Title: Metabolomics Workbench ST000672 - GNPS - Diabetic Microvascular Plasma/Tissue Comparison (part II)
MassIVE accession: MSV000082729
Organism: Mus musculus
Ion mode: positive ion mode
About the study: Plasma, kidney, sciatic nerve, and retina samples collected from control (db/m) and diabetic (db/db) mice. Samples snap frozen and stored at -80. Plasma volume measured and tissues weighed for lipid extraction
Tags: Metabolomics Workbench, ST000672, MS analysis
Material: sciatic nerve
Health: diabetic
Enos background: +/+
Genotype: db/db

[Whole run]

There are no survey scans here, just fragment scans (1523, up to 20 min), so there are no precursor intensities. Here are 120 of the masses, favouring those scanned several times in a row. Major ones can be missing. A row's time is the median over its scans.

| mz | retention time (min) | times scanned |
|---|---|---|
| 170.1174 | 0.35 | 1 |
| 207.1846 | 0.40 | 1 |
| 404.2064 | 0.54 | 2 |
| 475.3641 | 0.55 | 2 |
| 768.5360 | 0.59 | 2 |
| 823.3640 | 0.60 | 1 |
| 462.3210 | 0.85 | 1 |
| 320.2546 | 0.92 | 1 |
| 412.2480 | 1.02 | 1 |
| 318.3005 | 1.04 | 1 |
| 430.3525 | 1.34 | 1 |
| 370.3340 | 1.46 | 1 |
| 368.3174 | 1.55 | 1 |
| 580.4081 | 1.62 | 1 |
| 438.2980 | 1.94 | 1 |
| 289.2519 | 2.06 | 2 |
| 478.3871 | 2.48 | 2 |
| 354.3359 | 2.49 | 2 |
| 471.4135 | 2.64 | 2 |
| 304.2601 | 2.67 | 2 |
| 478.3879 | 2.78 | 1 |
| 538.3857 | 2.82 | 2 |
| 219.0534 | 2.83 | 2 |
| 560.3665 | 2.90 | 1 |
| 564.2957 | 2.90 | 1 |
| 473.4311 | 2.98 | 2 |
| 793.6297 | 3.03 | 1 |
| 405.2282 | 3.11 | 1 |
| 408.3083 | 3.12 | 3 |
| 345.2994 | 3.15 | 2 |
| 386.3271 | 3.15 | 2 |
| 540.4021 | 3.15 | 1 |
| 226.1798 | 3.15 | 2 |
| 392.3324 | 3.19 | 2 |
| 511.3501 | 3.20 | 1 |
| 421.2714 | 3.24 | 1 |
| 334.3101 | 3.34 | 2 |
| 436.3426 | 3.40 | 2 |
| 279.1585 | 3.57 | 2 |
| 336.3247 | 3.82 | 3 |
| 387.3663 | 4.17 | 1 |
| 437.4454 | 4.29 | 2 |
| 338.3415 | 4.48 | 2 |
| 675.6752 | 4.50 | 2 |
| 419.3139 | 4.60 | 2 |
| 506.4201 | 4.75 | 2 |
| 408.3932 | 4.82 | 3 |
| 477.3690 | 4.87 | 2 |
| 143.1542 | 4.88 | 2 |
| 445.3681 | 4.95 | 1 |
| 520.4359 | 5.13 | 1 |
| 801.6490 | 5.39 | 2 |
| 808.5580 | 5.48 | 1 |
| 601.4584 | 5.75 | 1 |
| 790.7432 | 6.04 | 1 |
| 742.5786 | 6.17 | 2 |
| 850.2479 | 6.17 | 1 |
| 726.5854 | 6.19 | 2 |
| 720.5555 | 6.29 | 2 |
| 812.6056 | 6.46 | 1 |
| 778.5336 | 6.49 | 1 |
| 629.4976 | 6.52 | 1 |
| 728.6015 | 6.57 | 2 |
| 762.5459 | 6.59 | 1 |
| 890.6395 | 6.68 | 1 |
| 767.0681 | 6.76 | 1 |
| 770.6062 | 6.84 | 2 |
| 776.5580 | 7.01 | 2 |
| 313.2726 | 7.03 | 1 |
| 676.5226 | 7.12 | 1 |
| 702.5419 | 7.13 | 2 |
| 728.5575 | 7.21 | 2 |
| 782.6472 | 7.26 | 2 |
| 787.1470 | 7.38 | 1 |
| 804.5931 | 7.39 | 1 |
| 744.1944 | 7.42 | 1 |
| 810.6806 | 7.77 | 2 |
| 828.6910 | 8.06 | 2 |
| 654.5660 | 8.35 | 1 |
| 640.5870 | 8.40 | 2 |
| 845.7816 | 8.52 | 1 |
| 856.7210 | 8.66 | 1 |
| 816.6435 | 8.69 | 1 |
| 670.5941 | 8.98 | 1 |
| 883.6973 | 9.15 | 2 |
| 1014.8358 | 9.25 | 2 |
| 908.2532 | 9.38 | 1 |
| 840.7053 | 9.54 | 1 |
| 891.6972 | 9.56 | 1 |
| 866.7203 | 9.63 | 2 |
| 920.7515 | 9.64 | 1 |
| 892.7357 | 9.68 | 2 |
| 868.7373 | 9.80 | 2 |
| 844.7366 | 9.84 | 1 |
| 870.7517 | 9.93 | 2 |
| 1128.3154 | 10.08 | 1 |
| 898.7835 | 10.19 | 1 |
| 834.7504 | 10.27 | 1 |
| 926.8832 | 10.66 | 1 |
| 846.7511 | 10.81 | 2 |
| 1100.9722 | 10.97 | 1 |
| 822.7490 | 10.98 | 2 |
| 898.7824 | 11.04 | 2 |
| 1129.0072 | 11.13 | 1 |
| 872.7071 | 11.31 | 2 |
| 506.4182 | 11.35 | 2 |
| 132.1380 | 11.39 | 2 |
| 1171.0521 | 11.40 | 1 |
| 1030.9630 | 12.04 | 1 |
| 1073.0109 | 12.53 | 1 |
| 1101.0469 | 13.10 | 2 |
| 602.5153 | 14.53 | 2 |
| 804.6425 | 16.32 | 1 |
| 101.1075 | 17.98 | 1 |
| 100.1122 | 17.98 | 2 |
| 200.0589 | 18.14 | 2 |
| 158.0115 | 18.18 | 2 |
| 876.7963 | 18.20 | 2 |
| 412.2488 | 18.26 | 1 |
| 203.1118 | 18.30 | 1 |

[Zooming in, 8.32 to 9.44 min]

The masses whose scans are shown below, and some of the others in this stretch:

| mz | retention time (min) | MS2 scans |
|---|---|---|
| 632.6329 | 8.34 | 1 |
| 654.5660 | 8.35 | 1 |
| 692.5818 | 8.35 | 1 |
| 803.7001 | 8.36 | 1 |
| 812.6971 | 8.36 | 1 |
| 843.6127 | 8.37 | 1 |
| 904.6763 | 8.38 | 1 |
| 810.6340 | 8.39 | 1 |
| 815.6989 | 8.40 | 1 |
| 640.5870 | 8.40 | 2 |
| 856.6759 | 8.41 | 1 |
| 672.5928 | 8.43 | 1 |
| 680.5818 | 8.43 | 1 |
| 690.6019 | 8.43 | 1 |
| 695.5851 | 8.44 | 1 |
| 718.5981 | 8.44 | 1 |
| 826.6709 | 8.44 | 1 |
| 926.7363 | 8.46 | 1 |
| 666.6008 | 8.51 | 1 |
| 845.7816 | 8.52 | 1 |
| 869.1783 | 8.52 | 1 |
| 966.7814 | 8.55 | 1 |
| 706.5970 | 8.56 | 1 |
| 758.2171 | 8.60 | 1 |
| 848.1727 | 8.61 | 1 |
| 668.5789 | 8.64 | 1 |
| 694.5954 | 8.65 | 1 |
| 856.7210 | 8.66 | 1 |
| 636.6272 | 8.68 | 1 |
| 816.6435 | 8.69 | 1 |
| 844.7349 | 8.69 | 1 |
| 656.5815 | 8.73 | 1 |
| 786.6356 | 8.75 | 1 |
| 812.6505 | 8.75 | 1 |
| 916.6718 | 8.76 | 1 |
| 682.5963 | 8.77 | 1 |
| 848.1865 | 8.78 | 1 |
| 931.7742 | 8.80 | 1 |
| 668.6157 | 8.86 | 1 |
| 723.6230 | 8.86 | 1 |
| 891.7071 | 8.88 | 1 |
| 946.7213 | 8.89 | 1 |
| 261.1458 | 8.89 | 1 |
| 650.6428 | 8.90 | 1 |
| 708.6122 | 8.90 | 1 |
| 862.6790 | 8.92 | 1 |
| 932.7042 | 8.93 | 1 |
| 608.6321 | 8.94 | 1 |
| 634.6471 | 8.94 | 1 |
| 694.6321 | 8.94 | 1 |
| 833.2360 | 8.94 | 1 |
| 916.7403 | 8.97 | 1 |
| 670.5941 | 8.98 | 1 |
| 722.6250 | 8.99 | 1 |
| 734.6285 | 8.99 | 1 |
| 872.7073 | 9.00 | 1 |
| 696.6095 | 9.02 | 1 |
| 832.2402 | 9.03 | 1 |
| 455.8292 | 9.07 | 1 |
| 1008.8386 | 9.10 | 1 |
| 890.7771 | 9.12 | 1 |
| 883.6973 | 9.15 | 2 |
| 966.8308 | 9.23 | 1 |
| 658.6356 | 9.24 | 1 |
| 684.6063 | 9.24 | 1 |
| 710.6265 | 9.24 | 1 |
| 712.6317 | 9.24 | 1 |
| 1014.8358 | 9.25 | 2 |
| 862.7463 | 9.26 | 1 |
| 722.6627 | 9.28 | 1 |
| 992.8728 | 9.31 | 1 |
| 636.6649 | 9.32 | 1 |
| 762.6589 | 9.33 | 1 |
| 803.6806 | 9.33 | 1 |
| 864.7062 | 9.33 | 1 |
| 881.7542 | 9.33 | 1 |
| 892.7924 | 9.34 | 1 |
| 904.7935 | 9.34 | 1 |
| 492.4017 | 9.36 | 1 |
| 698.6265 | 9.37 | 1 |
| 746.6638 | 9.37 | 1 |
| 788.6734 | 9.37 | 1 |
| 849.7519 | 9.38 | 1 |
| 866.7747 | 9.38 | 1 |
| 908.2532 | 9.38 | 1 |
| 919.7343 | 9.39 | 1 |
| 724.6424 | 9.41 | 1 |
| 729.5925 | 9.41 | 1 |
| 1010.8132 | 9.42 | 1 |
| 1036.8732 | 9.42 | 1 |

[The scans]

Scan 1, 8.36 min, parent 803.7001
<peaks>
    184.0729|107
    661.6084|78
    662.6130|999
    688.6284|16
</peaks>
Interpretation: Probably SM 41:0;O2, C46H95N2O6P, as [M+H]+. A better scan would help confirm this.
Assigned peaks: 184.0729 C5H15NO4P+

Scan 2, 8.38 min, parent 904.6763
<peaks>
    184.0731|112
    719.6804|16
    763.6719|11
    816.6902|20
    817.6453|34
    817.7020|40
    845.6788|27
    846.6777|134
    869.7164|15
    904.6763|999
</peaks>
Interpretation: Tentative composition C53H95NO8P+.

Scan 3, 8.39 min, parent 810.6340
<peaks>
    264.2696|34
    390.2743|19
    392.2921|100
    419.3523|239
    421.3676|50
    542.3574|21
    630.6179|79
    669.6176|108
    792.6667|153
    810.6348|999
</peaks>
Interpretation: Tentative composition C47H89NO7P+. This ion alone may not settle the call.
Assigned peaks: 264.2696 C18H34N+; 390.2743 C20H41NO4P+; 419.3523 C27H47O3+; 421.3676 C27H49O3+; 542.3574 C29H53NO6P+; 630.6179 C42H80NO2+; 669.6176 C45H81O3+; 810.6348 C47H89NO7P+ (precursor)

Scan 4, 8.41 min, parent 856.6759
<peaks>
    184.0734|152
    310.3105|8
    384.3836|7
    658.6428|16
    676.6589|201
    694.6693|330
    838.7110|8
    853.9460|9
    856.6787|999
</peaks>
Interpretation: Ion C49H95NO8P+, likely [M+H]+ of C49H94NO8P; structure open.
Assigned peaks: 184.0734 C5H15NO4P+; 676.6589 C44H86NO3+; 694.6693 C44H88NO4+; 856.6787 C49H95NO8P+ (precursor)

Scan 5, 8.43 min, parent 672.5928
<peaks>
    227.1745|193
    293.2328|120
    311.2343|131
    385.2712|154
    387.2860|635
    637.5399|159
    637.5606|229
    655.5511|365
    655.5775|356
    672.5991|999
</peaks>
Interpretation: Precursor loses H2O + NH3 to 637.5606. No formula scored well. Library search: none.

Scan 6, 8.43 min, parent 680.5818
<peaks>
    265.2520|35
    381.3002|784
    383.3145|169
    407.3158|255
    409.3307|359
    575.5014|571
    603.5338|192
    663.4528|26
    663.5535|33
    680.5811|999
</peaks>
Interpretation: Level 3: TG 38:2 | C41H74O6 | [M+NH4]+.
Assigned peaks: 265.2520 C18H33O+; 381.3002 C23H41O4+; 383.3145 C23H43O4+; 407.3158 C25H43O4+; 409.3307 C25H45O4+; 575.5014 C37H67O4+; 603.5338 C39H71O4+ (C2H7NO2 lost); 663.5535 C41H75O6+ (NH3 lost); 680.5811 C41H78NO6+ (precursor)

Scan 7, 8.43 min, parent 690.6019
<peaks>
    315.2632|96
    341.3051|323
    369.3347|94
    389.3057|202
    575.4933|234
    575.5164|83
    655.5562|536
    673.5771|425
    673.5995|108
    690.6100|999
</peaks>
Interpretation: Precursor loses NH3 to 673.5771. No formula scored well. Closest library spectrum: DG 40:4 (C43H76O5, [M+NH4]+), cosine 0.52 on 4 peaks; too weak to name it.

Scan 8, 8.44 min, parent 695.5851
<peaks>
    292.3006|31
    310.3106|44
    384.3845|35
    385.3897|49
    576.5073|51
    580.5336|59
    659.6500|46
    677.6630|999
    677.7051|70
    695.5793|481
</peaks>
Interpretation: Likely inorganic or metal-containing ion.

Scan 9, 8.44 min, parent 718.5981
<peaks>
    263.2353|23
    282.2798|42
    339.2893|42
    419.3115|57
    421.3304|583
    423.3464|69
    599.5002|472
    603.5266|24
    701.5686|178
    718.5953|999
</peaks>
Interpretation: Ion C44H80NO6+, likely [M+NH4]+ of C44H76O6; structure open.
Assigned peaks: 282.2798 C18H36NO+; 339.2893 C21H39O3+; 421.3304 C26H45O4+; 423.3464 C26H47O4+; 599.5002 C39H67O4+; 701.5686 C44H77O6+ (NH3 lost); 718.5953 C44H80NO6+ (precursor)

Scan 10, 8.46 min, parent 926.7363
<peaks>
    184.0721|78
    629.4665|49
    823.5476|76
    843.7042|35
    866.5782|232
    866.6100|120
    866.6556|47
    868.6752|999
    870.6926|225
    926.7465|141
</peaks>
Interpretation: Tentative composition C55H101NNaO8+. This ion alone may not settle the call.
Assigned peaks: 868.6752 C52H93NaO8+•; 926.7465 C55H101NNaO8+ (precursor)

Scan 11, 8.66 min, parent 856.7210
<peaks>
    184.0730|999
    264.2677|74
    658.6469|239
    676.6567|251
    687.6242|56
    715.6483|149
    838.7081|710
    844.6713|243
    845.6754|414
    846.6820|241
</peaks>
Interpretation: Precursor loses H2O to 838.7081, C6H12O6 to 676.6567. No formula scored well. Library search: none.

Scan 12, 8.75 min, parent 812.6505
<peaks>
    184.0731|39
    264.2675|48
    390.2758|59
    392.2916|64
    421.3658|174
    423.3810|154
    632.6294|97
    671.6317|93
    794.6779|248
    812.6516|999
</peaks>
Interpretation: Ion formula C47H91NO7P+; adduct and structure open. Class: Glycerophospholipids.
Assigned peaks: 184.0731 C5H15NO4P+; 264.2675 C18H34N+; 390.2758 C20H41NO4P+; 421.3658 C27H49O3+; 423.3810 C27H51O3+; 671.6317 C45H83O3+; 812.6516 C47H91NO7P+ (precursor)

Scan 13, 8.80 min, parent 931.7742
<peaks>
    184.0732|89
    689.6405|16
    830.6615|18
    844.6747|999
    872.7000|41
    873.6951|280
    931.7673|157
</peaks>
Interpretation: Tentatively the lipid PC 45:1 (C53H104NO8P, [M+NH4]+). A better scan would help confirm this.
Assigned peaks: 184.0732 C5H15NO4P+; 844.6747 C48H95NO8P+ (C5H13N lost)

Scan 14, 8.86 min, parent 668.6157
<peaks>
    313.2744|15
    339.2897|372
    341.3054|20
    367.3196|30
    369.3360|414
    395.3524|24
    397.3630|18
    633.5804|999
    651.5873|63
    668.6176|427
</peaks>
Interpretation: DG 18:1_20:0, C41H78O5, [M+NH4]+; diacylglycerol by its class-specific fragments.
Assigned peaks: 339.2897 C21H39O3+; 369.3360 C23H45O3+; 633.5804 C41H77O4+ (H2O + NH3 lost); 651.5873 C41H79O5+ (NH3 lost); 668.6176 C41H82NO5+ (precursor)

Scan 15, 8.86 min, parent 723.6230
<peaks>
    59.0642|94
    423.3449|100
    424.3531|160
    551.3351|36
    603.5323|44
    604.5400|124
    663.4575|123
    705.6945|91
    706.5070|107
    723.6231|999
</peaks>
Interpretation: Tentative composition C43H83N2O6+. This ion alone may not settle the call.

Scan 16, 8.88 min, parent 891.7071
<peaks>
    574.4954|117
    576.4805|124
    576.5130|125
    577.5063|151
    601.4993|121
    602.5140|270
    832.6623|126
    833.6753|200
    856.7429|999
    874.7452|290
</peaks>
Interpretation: Tentative composition C55H96NaO7+. This ion alone may not settle the call.

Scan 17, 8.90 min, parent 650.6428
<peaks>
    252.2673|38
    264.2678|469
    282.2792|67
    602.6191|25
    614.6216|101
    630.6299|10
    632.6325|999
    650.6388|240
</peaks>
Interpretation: The fragments point to ceramide: Cer 18:1;O2/24:0, C42H83NO3, [M+H]+.
Assigned peaks: 264.2678 C18H34N+; 282.2792 C18H36NO+; 614.6216 C42H80NO+ (2 H2O lost); 632.6325 C42H82NO2+ (H2O lost); 650.6388 C42H84NO3+ (precursor)

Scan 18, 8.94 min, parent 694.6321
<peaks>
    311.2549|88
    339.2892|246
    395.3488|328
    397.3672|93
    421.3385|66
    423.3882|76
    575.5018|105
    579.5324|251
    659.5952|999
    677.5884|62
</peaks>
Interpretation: Fragments are those of a diacylglycerol. Mass fits DG 18:1_22:1, C43H80O5, as [M+NH4]+.
Assigned peaks: 339.2892 C21H39O3+; 395.3488 C25H47O3+; 397.3672 C25H49O3+; 579.5324 C37H71O4+; 659.5952 C43H79O4+ (H2O + NH3 lost)

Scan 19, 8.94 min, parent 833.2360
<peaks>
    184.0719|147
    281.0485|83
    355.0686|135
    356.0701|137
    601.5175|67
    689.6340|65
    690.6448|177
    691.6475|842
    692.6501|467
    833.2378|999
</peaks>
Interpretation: Likely siloxane background ion. A better scan would help confirm this.

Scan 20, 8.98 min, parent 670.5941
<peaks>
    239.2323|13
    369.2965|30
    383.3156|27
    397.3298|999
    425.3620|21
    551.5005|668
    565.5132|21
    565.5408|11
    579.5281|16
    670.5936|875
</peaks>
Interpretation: Ion C40H80NO6+, likely [M+NH4]+ of C40H76O6; structure open. Class: Glycerolipids.
Assigned peaks: 397.3298 C24H45O4+; 551.5005 C35H67O4+; 670.5936 C40H80NO6+ (precursor)

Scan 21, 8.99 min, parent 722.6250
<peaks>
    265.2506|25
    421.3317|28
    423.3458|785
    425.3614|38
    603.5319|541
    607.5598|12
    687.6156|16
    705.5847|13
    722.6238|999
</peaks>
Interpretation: Ion C44H84NO6+, likely [M+NH4]+ of C44H80O6; structure open. Class: Glycerolipids.
Assigned peaks: 423.3458 C26H47O4+; 425.3614 C26H49O4+; 603.5319 C39H71O4+; 722.6238 C44H84NO6+ (precursor)

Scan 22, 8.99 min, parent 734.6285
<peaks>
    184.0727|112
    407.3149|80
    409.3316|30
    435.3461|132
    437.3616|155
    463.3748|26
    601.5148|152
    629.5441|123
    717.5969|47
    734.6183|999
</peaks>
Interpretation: [M+NH4]+ of TG 42:3, C45H80O6 (rule-based lipid annotation).
Assigned peaks: 407.3149 C25H43O4+; 409.3316 C25H45O4+; 435.3461 C27H47O4+; 437.3616 C27H49O4+; 463.3748 C29H51O4+; 601.5148 C39H69O4+; 717.5969 C45H81O6+ (NH3 lost)

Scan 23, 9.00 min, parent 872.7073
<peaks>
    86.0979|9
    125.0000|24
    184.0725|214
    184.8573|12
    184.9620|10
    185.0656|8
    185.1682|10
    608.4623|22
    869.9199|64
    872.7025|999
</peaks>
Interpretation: phosphatidylcholine; PC 42:1; C50H98NO8P; [M+H]+.
Assigned peaks: 125.0000 C2H6O4P+; 184.0725 C5H15NO4P+; 608.4623 C32H67NO7P+; 872.7025 C50H99NO8P+ (precursor)

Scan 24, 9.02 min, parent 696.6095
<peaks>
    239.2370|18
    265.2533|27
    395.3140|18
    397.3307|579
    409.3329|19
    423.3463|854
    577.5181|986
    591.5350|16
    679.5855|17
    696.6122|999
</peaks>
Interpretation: Ion C42H82NO6+, likely [M+NH4]+ of C42H78O6; structure open. Class: Glycerolipids.
Assigned peaks: 397.3307 C24H45O4+; 423.3463 C26H47O4+; 577.5181 C37H69O4+; 696.6122 C42H82NO6+ (precursor)

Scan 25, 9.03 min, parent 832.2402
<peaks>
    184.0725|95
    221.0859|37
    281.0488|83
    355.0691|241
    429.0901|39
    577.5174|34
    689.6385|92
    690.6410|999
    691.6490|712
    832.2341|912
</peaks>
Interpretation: Likely siloxane background ion. A better scan would help confirm this.

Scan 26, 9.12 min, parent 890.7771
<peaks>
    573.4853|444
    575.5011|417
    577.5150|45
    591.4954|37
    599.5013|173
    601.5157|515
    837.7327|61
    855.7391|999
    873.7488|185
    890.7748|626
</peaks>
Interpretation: Ion C55H104NO7+, likely [M+NH4]+ of C55H100O7; structure open. Class: Glycerolipids.
Assigned peaks: 573.4853 C37H65O4+; 575.5011 C37H67O4+; 577.5150 C37H69O4+; 601.5157 C39H69O4+; 837.7327 C55H97O5+ (2 H2O + NH3 lost); 855.7391 C55H99O6+ (H2O + NH3 lost); 873.7488 C55H101O7+ (NH3 lost); 890.7748 C55H104NO7+ (precursor)

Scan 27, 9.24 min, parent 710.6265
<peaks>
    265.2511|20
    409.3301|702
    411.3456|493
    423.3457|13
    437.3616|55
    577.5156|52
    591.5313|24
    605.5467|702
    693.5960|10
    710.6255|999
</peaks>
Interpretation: triacylglycerol; TG 40:1; C43H80O6; [M+NH4]+.
Assigned peaks: 409.3301 C25H45O4+; 411.3456 C25H47O4+; 437.3616 C27H49O4+; 577.5156 C37H69O4+; 605.5467 C39H73O4+; 710.6255 C43H84NO6+ (precursor)

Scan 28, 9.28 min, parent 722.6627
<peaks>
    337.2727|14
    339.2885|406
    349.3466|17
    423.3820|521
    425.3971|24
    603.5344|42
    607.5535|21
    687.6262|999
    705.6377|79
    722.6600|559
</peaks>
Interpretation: diacylglycerol; DG 18:1_24:1; C45H84O5; [M+NH4]+.
Assigned peaks: 339.2885 C21H39O3+; 423.3820 C27H51O3+; 687.6262 C45H83O4+ (H2O + NH3 lost); 705.6377 C45H85O5+ (NH3 lost); 722.6600 C45H88NO5+ (precursor)

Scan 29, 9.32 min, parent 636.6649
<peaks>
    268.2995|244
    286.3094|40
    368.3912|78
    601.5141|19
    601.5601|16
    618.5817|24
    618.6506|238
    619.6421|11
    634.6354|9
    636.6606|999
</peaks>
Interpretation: [M+H]+ of C42H85NO2; a weak lead is N-[(2S,3R)-3-hydroxyoctadecan-2-yl]tetracosanamide, CCCCCCCCCCCCCCCCCCCCCCCC(=O)NC(C)C(O)CCCCCCCCCCCCCCC or something close to it.
Assigned peaks: 268.2995 C18H38N+; 286.3094 C18H40NO+; 368.3912 C24H50NO+; 618.6506 C42H84NO+ (H2O lost); 619.6421 C42H83O2+ (NH3 lost); 636.6606 C42H86NO2+ (precursor)

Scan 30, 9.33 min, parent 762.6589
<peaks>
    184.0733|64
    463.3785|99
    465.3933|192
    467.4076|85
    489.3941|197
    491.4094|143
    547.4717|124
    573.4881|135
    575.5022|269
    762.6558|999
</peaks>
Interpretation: triacylglycerol; TG 44:3; C47H84O6; [M+NH4]+.
Assigned peaks: 463.3785 C29H51O4+; 465.3933 C29H53O4+; 467.4076 C29H55O4+; 489.3941 C31H53O4+; 491.4094 C31H55O4+; 547.4717 C35H63O4+; 573.4881 C37H65O4+; 575.5022 C37H67O4+; 762.6558 C47H88NO6+ (precursor)

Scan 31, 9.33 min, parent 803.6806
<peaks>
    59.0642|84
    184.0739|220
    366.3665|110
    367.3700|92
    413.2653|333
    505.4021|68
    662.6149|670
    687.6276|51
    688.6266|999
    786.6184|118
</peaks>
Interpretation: Tentative composition C49H91N2O6+. This ion alone may not settle the call.
Assigned peaks: 367.3700 C23H47N2O+; 505.4021 C30H53N2O4+; 688.6266 C44H82NO4+

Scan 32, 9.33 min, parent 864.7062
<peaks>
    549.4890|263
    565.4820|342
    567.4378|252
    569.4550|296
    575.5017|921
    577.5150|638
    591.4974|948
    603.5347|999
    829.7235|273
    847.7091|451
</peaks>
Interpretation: Tentative composition C55H94NO6+. Class: Glycerolipids.
Assigned peaks: 549.4890 C35H65O4+; 565.4820 C35H65O5+; 567.4378 C37H59O4+; 569.4550 C37H61O4+; 575.5017 C37H67O4+; 577.5150 C37H69O4+; 591.4974 C37H67O5+; 603.5347 C39H71O4+; 847.7091 C55H93NO5+•

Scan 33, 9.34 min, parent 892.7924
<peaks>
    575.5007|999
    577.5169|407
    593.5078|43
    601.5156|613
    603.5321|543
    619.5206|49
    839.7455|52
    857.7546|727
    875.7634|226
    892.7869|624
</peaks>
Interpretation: Precursor loses NH3 to 875.7634, H2O + NH3 to 857.7546. No formula scored well. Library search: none.

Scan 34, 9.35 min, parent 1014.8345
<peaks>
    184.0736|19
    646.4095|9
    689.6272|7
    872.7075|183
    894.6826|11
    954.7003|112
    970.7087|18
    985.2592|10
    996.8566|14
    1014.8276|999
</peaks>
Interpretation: Probably HexCer 54:3;O3, C60H113NO9, as [M+Na]+. This ion alone may not settle the call.
Assigned peaks: 872.7075 C52H97NaO8+•; 1014.8276 C60H113NNaO9+ (precursor)

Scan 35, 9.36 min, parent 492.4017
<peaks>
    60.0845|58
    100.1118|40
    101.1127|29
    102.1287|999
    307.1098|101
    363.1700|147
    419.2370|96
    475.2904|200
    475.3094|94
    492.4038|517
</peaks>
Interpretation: Fragments with one fitting formula: 102.1287 C6H16N+. Formula candidates: C30H54NO4+, score 0.16. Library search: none.

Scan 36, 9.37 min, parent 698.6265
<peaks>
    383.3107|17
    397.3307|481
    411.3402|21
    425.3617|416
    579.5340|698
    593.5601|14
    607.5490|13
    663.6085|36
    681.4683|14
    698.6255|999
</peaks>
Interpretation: Tentative composition C42H84NO6+.
Assigned peaks: 397.3307 C24H45O4+; 425.3617 C26H49O4+; 579.5340 C37H71O4+; 698.6255 C42H84NO6+ (precursor)

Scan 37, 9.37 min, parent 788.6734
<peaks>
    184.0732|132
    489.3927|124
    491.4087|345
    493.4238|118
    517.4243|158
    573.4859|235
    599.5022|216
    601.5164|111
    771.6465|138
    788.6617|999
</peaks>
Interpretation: [M+NH4]+ of TG 46:4, C49H86O6 (rule-based lipid annotation). Only the total of carbons and double bonds is known.
Assigned peaks: 489.3927 C31H53O4+; 491.4087 C31H55O4+; 493.4238 C31H57O4+; 517.4243 C33H57O4+; 573.4859 C37H65O4+; 599.5022 C39H67O4+; 601.5164 C39H69O4+; 771.6465 C49H87O6+ (NH3 lost)

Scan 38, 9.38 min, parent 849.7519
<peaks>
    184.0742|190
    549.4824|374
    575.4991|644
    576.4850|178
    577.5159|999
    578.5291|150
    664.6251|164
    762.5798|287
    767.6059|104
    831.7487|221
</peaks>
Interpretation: Tentative composition C53H101O7+.
Assigned peaks: 575.4991 C37H67O4+; 577.5159 C37H69O4+; 831.7487 C53H99O6+ (H2O lost)

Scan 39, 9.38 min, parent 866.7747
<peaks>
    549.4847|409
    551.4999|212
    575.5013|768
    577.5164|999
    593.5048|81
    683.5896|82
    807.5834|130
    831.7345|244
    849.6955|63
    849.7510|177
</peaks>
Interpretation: Ion C53H104NO7+, likely [M+NH4]+ of C53H100O7; structure open. Class: Glycerolipids.
Assigned peaks: 549.4847 C35H65O4+; 551.4999 C35H67O4+; 577.5164 C37H69O4+; 849.7510 C53H101O7+ (NH3 lost)

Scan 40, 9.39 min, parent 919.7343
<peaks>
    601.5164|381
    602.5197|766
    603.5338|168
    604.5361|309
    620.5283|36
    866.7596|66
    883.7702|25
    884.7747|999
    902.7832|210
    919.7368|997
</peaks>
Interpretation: Ion formula C57H100NaO7+; adduct and structure open. Class: Glycerolipids. This ion alone may not settle the call.

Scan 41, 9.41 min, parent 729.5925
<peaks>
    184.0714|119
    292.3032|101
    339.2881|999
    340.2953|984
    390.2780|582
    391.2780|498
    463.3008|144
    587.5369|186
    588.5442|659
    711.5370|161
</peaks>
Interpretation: Tentative composition C44H82NaO6+.
Assigned peaks: 390.2780 C24H38O4+•; 463.3008 C25H44NaO6+

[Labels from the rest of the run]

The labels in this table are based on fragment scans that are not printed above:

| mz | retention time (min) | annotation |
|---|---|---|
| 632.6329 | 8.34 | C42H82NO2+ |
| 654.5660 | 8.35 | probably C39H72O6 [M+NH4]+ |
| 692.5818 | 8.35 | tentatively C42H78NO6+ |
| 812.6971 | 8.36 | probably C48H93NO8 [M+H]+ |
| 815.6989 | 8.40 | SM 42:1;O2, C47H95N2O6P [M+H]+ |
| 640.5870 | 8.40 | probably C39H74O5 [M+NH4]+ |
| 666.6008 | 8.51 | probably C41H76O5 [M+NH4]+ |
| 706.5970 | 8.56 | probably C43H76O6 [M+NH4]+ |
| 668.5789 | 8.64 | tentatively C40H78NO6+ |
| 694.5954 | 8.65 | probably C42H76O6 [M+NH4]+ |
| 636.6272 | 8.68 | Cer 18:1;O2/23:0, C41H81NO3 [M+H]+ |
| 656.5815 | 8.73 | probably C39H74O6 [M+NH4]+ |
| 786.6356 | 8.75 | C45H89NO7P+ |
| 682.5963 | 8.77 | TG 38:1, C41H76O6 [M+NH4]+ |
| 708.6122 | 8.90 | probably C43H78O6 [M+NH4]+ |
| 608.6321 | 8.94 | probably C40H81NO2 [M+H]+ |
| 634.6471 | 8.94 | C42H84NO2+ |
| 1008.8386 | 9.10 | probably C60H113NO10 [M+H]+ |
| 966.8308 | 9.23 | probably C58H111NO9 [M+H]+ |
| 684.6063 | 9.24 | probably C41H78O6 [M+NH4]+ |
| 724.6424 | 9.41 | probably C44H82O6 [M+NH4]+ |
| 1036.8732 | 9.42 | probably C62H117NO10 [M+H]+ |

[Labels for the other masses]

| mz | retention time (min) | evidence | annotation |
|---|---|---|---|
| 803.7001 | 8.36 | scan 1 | likely SM 41:0;O2, C46H95N2O6P [M+H]+ |
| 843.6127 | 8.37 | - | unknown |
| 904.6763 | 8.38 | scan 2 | tentatively C53H95NO8P+ |
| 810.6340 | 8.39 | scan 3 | tentatively C47H89NO7P+ |
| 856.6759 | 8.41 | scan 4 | probably C49H94NO8P [M+H]+ |
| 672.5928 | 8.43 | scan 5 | unknown |
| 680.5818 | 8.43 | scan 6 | TG 38:2, C41H74O6 [M+NH4]+ |
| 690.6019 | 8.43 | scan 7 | unknown |
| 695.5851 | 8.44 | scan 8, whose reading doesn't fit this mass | unknown |
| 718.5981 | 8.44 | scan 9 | probably C44H76O6 [M+NH4]+ |
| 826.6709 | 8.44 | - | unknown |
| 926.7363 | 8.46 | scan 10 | tentatively C55H101NNaO8+ |
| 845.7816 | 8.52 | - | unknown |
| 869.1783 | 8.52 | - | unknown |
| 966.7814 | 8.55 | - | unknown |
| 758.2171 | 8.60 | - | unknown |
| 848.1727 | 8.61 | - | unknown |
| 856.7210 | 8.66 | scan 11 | unknown |
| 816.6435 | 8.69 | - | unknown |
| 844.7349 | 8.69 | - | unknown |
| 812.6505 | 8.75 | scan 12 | C47H91NO7P+ |
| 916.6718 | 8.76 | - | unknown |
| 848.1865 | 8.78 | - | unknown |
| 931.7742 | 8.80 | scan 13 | tentatively PC 45:1, C53H104NO8P [M+NH4]+ |
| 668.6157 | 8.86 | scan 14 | DG 18:1_20:0, C41H78O5 [M+NH4]+ |
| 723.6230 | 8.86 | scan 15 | tentatively C43H83N2O6+ |
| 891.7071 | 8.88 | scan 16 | tentatively C55H96NaO7+ |
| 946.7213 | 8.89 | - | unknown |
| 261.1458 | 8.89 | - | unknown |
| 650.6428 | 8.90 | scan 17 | Cer 18:1;O2/24:0, C42H83NO3 [M+H]+ |
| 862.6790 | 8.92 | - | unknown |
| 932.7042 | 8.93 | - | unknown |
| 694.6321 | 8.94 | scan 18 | DG 18:1_22:1, C43H80O5 [M+NH4]+ |
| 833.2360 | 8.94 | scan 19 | probably a siloxane background ion |
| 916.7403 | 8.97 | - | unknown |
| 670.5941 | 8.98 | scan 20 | probably C40H76O6 [M+NH4]+ |
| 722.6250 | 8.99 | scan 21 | probably C44H80O6 [M+NH4]+ |
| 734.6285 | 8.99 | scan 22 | TG 42:3, C45H80O6 [M+NH4]+ |
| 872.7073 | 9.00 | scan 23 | PC 42:1, C50H98NO8P [M+H]+ |
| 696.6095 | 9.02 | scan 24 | probably C42H78O6 [M+NH4]+ |
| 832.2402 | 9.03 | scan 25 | probably a siloxane background ion |
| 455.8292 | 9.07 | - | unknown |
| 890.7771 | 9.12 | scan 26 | probably C55H100O7 [M+NH4]+ |
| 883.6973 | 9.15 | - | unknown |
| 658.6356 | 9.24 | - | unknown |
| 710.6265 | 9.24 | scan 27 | TG 40:1, C43H80O6 [M+NH4]+ |
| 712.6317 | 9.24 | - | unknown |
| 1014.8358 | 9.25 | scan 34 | likely HexCer 54:3;O3, C60H113NO9 [M+Na]+ |
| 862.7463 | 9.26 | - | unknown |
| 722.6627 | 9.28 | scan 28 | DG 18:1_24:1, C45H84O5 [M+NH4]+ |
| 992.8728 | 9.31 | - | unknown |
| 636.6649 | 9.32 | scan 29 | tentatively N-[(2S,3R)-3-hydroxyoctadecan-2-yl]tetracosanamide or an isomer, C42H85NO2 [M+H]+ |
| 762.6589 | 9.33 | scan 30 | TG 44:3, C47H84O6 [M+NH4]+ |
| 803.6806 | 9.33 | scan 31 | tentatively C49H91N2O6+ |
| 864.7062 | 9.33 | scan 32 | tentatively C55H94NO6+ |
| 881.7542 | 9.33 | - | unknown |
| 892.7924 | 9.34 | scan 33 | unknown |
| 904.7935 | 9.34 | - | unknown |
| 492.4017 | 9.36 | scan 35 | unknown |
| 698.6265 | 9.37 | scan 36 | tentatively C42H84NO6+ |
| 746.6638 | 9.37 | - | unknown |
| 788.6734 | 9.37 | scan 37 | TG 46:4, C49H86O6 [M+NH4]+ |
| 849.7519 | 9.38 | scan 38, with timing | probably [M+H]+ of the molecule that gives 866.7747 (C53H100O7) |
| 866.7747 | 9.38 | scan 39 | probably C53H100O7 [M+NH4]+ |
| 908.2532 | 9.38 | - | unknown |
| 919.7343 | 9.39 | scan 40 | probably C57H100NaO7+ |
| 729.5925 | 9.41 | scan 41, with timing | probably [M+Na]+ of the molecule that gives 724.6424 (C44H82O6) |
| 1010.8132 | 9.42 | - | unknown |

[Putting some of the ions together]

- At 9.38 min, 2 masses probably come from one molecule, C53H100O7: 866.7747 [M+NH4]+ and 849.7519 [M+H]+.
- At 9.41 min, 2 masses probably come from one molecule, C44H82O6: 724.6424 [M+NH4]+ and 729.5925 [M+Na]+.